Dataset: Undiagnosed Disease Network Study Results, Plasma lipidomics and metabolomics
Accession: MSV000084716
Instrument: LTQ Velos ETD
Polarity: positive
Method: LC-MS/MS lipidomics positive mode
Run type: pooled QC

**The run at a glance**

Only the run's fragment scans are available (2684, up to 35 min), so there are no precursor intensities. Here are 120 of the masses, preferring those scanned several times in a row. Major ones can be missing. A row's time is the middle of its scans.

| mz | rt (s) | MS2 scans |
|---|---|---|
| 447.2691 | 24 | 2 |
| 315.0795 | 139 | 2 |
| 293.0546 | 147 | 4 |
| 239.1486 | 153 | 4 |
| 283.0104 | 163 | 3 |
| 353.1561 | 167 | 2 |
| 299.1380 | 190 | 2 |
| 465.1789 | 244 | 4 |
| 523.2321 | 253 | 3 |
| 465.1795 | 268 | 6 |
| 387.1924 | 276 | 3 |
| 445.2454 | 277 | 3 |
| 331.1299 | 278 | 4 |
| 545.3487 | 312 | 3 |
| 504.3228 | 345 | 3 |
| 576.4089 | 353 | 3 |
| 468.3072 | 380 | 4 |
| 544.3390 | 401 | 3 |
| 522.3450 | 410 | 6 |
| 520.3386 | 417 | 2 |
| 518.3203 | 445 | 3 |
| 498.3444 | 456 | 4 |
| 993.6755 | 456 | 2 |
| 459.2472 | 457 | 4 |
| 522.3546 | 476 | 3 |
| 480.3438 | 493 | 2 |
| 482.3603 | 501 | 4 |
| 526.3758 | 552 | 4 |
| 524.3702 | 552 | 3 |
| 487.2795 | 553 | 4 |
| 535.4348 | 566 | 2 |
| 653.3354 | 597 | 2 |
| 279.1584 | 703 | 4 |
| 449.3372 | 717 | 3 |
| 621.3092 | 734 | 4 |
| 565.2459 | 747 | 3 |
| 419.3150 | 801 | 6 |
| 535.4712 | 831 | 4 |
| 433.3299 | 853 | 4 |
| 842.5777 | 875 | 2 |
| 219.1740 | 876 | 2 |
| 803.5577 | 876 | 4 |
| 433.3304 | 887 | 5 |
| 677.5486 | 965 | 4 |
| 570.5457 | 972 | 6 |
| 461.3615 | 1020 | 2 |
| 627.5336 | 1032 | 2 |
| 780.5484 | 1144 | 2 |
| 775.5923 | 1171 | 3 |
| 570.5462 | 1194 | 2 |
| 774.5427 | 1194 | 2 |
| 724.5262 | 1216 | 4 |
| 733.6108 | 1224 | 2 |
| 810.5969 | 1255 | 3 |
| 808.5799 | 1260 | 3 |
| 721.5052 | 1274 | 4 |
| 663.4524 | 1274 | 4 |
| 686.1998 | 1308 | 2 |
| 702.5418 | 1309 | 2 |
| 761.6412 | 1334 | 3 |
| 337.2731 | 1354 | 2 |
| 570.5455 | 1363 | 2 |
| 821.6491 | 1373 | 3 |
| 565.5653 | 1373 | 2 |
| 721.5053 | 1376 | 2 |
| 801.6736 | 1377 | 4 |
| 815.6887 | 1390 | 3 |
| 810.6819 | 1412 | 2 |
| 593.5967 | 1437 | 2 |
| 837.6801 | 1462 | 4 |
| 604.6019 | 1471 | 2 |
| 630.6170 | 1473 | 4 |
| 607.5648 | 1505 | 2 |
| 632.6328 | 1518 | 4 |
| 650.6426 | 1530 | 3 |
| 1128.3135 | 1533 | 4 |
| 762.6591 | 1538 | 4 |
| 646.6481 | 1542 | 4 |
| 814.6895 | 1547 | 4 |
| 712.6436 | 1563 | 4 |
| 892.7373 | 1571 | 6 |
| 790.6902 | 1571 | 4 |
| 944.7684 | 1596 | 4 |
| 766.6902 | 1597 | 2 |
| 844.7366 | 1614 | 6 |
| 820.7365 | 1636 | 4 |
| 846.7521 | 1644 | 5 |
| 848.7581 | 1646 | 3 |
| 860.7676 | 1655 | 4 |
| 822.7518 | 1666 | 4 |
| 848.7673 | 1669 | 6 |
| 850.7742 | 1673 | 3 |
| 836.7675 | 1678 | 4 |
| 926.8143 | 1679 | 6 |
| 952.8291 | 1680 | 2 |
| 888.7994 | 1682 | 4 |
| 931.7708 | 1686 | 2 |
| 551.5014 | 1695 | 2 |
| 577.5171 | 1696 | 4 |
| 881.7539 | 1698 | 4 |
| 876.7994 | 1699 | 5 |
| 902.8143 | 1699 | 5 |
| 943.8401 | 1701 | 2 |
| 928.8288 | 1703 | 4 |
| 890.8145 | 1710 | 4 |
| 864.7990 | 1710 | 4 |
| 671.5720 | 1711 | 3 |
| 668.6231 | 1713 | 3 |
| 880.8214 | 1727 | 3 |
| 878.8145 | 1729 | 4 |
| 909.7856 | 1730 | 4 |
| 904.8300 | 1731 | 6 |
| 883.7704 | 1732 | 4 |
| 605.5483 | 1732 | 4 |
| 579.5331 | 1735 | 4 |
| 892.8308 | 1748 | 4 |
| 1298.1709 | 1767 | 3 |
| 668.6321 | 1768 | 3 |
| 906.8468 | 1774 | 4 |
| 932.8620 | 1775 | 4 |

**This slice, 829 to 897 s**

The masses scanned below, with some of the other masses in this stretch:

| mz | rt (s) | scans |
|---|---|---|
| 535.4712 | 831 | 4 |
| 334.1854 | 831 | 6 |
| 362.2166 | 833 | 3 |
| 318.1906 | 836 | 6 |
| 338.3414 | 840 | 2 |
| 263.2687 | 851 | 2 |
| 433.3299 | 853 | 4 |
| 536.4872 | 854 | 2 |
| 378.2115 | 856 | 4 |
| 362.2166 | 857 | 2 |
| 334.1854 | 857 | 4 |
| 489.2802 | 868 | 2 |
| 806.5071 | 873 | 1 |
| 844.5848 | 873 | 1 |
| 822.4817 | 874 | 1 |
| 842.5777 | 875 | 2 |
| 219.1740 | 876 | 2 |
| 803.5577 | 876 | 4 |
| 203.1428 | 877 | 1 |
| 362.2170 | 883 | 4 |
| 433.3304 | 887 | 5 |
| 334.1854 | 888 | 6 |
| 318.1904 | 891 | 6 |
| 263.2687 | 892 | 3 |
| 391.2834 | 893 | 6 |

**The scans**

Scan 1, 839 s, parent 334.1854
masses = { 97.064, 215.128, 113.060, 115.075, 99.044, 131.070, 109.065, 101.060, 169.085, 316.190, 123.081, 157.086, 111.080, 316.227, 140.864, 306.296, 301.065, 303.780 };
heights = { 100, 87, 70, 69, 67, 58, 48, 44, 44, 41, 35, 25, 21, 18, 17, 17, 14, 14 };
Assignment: Ion formula probably C15H28NO7+. A better scan would help confirm this. (p = 0.74)

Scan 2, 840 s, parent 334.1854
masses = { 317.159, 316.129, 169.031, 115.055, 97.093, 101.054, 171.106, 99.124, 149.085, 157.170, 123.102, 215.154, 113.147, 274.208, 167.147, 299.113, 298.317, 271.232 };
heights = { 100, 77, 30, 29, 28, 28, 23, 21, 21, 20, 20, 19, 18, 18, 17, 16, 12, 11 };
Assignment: Ion formula probably C15H28NO7+. A better scan would help confirm this. Much of the strong signal is not assigned to this ion.

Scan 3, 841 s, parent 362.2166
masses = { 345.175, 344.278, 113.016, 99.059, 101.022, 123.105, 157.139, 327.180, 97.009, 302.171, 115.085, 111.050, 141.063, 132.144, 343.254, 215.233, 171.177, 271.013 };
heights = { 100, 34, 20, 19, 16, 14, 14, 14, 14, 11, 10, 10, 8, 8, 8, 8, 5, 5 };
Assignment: Ion formula C17H32NO7+; adduct and structure open. A better scan would help confirm this.

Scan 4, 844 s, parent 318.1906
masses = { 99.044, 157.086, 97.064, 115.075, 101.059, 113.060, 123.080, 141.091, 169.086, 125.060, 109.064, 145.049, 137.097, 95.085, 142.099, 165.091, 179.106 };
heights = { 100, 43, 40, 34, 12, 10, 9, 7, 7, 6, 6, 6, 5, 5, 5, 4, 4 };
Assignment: Peaks explained: 157.086 C8H13O3+, 115.075 C6H11O2+, 113.060 C6H9O2+, 101.059 C5H9O2+, 99.044 C5H7O2+, 97.064 C6H9O+. Ion C15H28NO6+, likely [M+NH4]+ of C15H24O6; structure open. (p = 0.87).
Possible structures for C15H24O6 [M+NH4]+ (probability): CC=COC1C(C2COC(C)(C)O2)OC2OC(C)(C)OC21 (0.11) | none of these (0.89)

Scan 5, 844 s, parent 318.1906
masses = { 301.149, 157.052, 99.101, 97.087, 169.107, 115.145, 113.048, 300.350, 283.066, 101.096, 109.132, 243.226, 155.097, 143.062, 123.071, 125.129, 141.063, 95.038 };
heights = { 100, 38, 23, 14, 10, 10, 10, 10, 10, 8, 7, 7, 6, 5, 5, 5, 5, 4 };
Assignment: Ion formula C15H28NO6+; adduct and structure open. A better scan would help confirm this. Much of the strong signal is not assigned to this ion.

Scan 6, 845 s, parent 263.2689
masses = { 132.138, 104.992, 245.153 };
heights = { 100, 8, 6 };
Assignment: Ion formula probably C14H35N2O2+. (p = 0.74)

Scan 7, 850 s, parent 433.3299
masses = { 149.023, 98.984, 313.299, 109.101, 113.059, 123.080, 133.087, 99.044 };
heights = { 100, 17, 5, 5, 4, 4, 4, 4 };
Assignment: Assigned ions: 149.023 C8H5O3+, 123.080 C8H11O+, 113.059 C6H9O2+, 109.101 C8H13+, 99.044 C5H7O2+. Ion formula probably C27H45O4+. (p = 0.87)

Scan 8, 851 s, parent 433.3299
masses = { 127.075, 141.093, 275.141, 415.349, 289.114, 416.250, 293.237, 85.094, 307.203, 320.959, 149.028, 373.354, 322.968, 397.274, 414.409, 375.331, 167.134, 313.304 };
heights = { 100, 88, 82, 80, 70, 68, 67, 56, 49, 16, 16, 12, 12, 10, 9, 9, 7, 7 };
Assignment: Ion formula probably C27H45O4+. Much of the strong signal is not assigned to this ion.

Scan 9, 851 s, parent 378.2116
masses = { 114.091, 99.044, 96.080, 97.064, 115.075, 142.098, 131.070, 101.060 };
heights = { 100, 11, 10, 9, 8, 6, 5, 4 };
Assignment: Assigned product ions: 114.091 C6H12NO+, 99.044 C5H7O2+, 96.080 C6H10N+. Ion formula probably C17H32NO8+. (p = 0.64)

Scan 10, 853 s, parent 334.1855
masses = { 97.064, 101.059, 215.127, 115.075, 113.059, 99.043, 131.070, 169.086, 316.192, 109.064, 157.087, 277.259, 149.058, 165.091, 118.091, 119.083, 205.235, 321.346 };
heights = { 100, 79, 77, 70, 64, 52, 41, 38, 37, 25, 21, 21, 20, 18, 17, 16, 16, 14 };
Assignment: Ion formula probably C15H28NO7+. This spectrum alone may not be enough to confirm it. (p = 0.80)

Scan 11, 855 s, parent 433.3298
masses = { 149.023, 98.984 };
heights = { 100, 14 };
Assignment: Ion formula probably C27H45O4+. (p = 0.87)

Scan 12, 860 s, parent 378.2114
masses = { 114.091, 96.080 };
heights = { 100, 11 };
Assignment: Ion formula probably C17H32NO8+. This spectrum alone may not be enough to confirm it. (p = 0.52)

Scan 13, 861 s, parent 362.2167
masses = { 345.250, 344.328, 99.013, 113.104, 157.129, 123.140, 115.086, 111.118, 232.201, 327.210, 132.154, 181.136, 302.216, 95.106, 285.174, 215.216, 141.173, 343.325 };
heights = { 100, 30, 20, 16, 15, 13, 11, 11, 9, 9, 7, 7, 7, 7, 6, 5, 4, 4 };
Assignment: Ion formula C17H32NO7+; adduct and structure open. A better scan would help confirm this. Much of the strong signal is not assigned to this ion.

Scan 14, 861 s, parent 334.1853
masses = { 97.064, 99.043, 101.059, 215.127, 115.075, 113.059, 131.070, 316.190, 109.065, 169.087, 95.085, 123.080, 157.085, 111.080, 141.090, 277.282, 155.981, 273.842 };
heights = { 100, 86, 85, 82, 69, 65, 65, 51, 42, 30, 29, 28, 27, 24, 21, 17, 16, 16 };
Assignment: Ion formula probably C15H28NO7+. This spectrum alone may not be enough to confirm it. (p = 0.82)

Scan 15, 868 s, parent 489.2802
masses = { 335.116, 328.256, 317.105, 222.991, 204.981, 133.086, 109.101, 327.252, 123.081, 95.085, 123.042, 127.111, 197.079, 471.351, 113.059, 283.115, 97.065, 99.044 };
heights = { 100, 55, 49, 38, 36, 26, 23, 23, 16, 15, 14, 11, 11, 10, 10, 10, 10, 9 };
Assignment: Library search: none. No formula scored well. By mass alone: 133.086 C6H13O3+, 123.081 C8H11O+, 113.059 C6H9O2+, 109.101 C8H13+, 95.085 C7H11+.

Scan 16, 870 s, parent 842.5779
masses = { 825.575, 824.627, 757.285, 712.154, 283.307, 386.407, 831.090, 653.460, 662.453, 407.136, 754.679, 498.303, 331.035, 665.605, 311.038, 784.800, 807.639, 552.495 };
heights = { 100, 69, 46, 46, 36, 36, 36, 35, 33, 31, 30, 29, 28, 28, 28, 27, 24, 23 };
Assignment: Ion formula probably C50H76N5O6+. This ion alone may not settle the call.

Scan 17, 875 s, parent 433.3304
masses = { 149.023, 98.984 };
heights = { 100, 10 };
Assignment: Ion formula probably C27H45O4+. (p = 0.87)

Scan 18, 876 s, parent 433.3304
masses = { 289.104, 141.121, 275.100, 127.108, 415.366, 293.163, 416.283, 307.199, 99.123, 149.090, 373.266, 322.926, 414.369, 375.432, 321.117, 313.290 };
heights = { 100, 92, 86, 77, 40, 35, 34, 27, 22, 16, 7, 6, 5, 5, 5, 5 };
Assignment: Ion formula probably C27H45O4+. Much of the strong signal is not assigned to this ion.

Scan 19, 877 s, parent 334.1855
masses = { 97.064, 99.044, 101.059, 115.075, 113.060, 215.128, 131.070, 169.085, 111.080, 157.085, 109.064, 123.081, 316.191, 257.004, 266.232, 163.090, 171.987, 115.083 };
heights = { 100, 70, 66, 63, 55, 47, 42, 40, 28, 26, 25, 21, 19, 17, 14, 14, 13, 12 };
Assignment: Ion formula probably C15H28NO7+. This spectrum alone may not be enough to confirm it. (p = 0.80)

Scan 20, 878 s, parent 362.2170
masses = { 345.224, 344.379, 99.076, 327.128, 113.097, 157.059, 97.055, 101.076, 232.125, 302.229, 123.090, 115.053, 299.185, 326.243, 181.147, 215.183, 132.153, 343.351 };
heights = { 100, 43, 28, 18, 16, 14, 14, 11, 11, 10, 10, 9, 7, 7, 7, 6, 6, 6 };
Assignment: Ion formula C17H32NO7+; adduct and structure open. A better scan would help confirm this. Much of the strong signal is not assigned to this ion.

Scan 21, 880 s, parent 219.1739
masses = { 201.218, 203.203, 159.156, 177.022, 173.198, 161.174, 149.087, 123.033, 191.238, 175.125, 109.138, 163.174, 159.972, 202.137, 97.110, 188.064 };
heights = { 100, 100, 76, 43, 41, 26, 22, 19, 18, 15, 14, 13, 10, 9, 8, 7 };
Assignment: Ion formula probably C15H23O+. A better scan would help confirm this. Much of the strong signal is not assigned to this ion.

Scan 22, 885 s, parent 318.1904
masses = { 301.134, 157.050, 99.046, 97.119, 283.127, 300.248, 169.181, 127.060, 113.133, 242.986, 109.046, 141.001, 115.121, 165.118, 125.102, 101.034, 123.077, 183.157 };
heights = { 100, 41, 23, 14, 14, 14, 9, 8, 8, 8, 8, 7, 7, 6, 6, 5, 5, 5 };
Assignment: Ion formula C15H28NO6+; adduct and structure open. A better scan would help confirm this. Much of the strong signal is not assigned to this ion.

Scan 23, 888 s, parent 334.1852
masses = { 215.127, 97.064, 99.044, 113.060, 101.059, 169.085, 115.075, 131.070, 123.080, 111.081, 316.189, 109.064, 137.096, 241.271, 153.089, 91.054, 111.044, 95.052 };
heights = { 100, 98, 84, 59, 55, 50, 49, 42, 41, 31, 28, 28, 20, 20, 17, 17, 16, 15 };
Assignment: Ion formula probably C15H28NO7+. This spectrum alone may not be enough to confirm it. (p = 0.81)

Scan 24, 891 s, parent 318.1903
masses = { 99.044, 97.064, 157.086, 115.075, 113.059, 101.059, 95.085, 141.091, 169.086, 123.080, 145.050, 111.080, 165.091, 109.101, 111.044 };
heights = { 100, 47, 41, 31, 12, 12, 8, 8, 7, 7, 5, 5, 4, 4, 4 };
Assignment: Peaks explained: 157.086 C8H13O3+, 115.075 C6H11O2+, 113.059 C6H9O2+, 101.059 C5H9O2+, 99.044 C5H7O2+, 97.064 C6H9O+. Ion C15H28NO6+, likely [M+NH4]+ of C15H24O6; structure open. (p = 0.87).
Possible structures for C15H24O6 [M+NH4]+ (probability): CC=COC1C(C2COC(C)(C)O2)OC2OC(C)(C)OC21 (0.11) | none of these (0.89)

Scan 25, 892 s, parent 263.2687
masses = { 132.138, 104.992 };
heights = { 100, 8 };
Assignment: Ion formula probably C14H35N2O2+. (p = 0.74)

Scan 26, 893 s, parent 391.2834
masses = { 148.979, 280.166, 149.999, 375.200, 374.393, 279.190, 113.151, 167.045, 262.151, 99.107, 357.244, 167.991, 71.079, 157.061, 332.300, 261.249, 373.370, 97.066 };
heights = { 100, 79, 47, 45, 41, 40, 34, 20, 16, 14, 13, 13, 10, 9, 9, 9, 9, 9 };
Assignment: Ion formula probably C24H39O4+. A better scan would help confirm this. Much of the strong signal is not assigned to this ion.

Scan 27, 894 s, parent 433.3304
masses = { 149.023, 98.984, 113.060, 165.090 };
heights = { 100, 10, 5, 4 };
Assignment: Ion formula probably C27H45O4+. (p = 0.87)

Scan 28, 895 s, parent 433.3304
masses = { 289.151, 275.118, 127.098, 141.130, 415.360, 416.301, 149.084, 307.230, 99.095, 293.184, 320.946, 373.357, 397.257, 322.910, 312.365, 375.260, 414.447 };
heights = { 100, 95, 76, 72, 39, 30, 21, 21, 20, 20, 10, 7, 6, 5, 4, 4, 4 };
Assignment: Ion formula probably C27H45O4+. A better scan would help confirm this. Much of the strong signal is not assigned to this ion.

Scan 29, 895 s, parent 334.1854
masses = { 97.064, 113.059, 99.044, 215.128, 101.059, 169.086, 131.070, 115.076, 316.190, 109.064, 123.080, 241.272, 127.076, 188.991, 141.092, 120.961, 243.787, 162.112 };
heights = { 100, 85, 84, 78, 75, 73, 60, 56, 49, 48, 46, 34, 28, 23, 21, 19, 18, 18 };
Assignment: Ion formula probably C15H28NO7+. This spectrum alone may not be enough to confirm it. (p = 0.82)

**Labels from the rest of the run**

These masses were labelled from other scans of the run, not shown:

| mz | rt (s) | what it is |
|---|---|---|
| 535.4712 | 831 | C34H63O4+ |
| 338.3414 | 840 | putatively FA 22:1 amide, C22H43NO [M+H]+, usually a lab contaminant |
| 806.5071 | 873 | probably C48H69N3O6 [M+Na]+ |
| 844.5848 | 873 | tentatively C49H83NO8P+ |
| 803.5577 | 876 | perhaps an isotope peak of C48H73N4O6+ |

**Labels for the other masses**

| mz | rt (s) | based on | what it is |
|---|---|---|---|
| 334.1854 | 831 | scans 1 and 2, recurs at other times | tentatively C15H28NO7+ (perhaps background, or a peak's tail) |
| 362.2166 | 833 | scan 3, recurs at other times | probably C17H32NO7+ (perhaps background, or a peak's tail) |
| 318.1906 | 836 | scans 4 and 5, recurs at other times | probably C15H24O6 [M+NH4]+ (perhaps background, or a peak's tail) |
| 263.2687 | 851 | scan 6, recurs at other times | tentatively C14H35N2O2+ (perhaps background, or a peak's tail) |
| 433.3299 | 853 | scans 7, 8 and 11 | tentatively C27H45O4+ |
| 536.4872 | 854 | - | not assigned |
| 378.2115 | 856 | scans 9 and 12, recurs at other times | tentatively C17H32NO8+ (perhaps background, or a peak's tail) |
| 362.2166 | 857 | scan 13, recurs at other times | probably C17H32NO7+ (the spectrum may be mixed) (perhaps background, or a peak's tail) |
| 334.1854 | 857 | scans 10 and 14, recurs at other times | tentatively C15H28NO7+ (perhaps background, or a peak's tail) |
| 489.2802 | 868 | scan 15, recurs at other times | not assigned (perhaps background, or a peak's tail) |
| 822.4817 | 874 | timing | probably [M+K]+ of the molecule that gives 806.5071 (C48H69N3O6) |
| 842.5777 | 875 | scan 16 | tentatively C50H76N5O6+ |
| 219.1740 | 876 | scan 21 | tentatively C15H23O+ (the spectrum may be mixed) |
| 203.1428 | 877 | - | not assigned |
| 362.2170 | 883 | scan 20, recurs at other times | probably C17H32NO7+ (the spectrum may be mixed) (perhaps background, or a peak's tail) |
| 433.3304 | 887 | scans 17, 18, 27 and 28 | tentatively C27H45O4+ |
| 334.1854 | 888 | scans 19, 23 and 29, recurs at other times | tentatively C15H28NO7+ (perhaps background, or a peak's tail) |
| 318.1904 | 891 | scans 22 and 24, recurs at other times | probably C15H24O6 [M+NH4]+ (perhaps background, or a peak's tail) |
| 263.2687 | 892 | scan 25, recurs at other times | tentatively C14H35N2O2+ (perhaps background, or a peak's tail) |
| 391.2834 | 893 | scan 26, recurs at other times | tentatively C24H39O4+ (the spectrum may be mixed) (perhaps background, or a peak's tail) |

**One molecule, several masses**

- At 873 s, 2 masses probably come from one molecule, C48H69N3O6: 806.5071 [M+Na]+ and 822.4817 [M+K]+.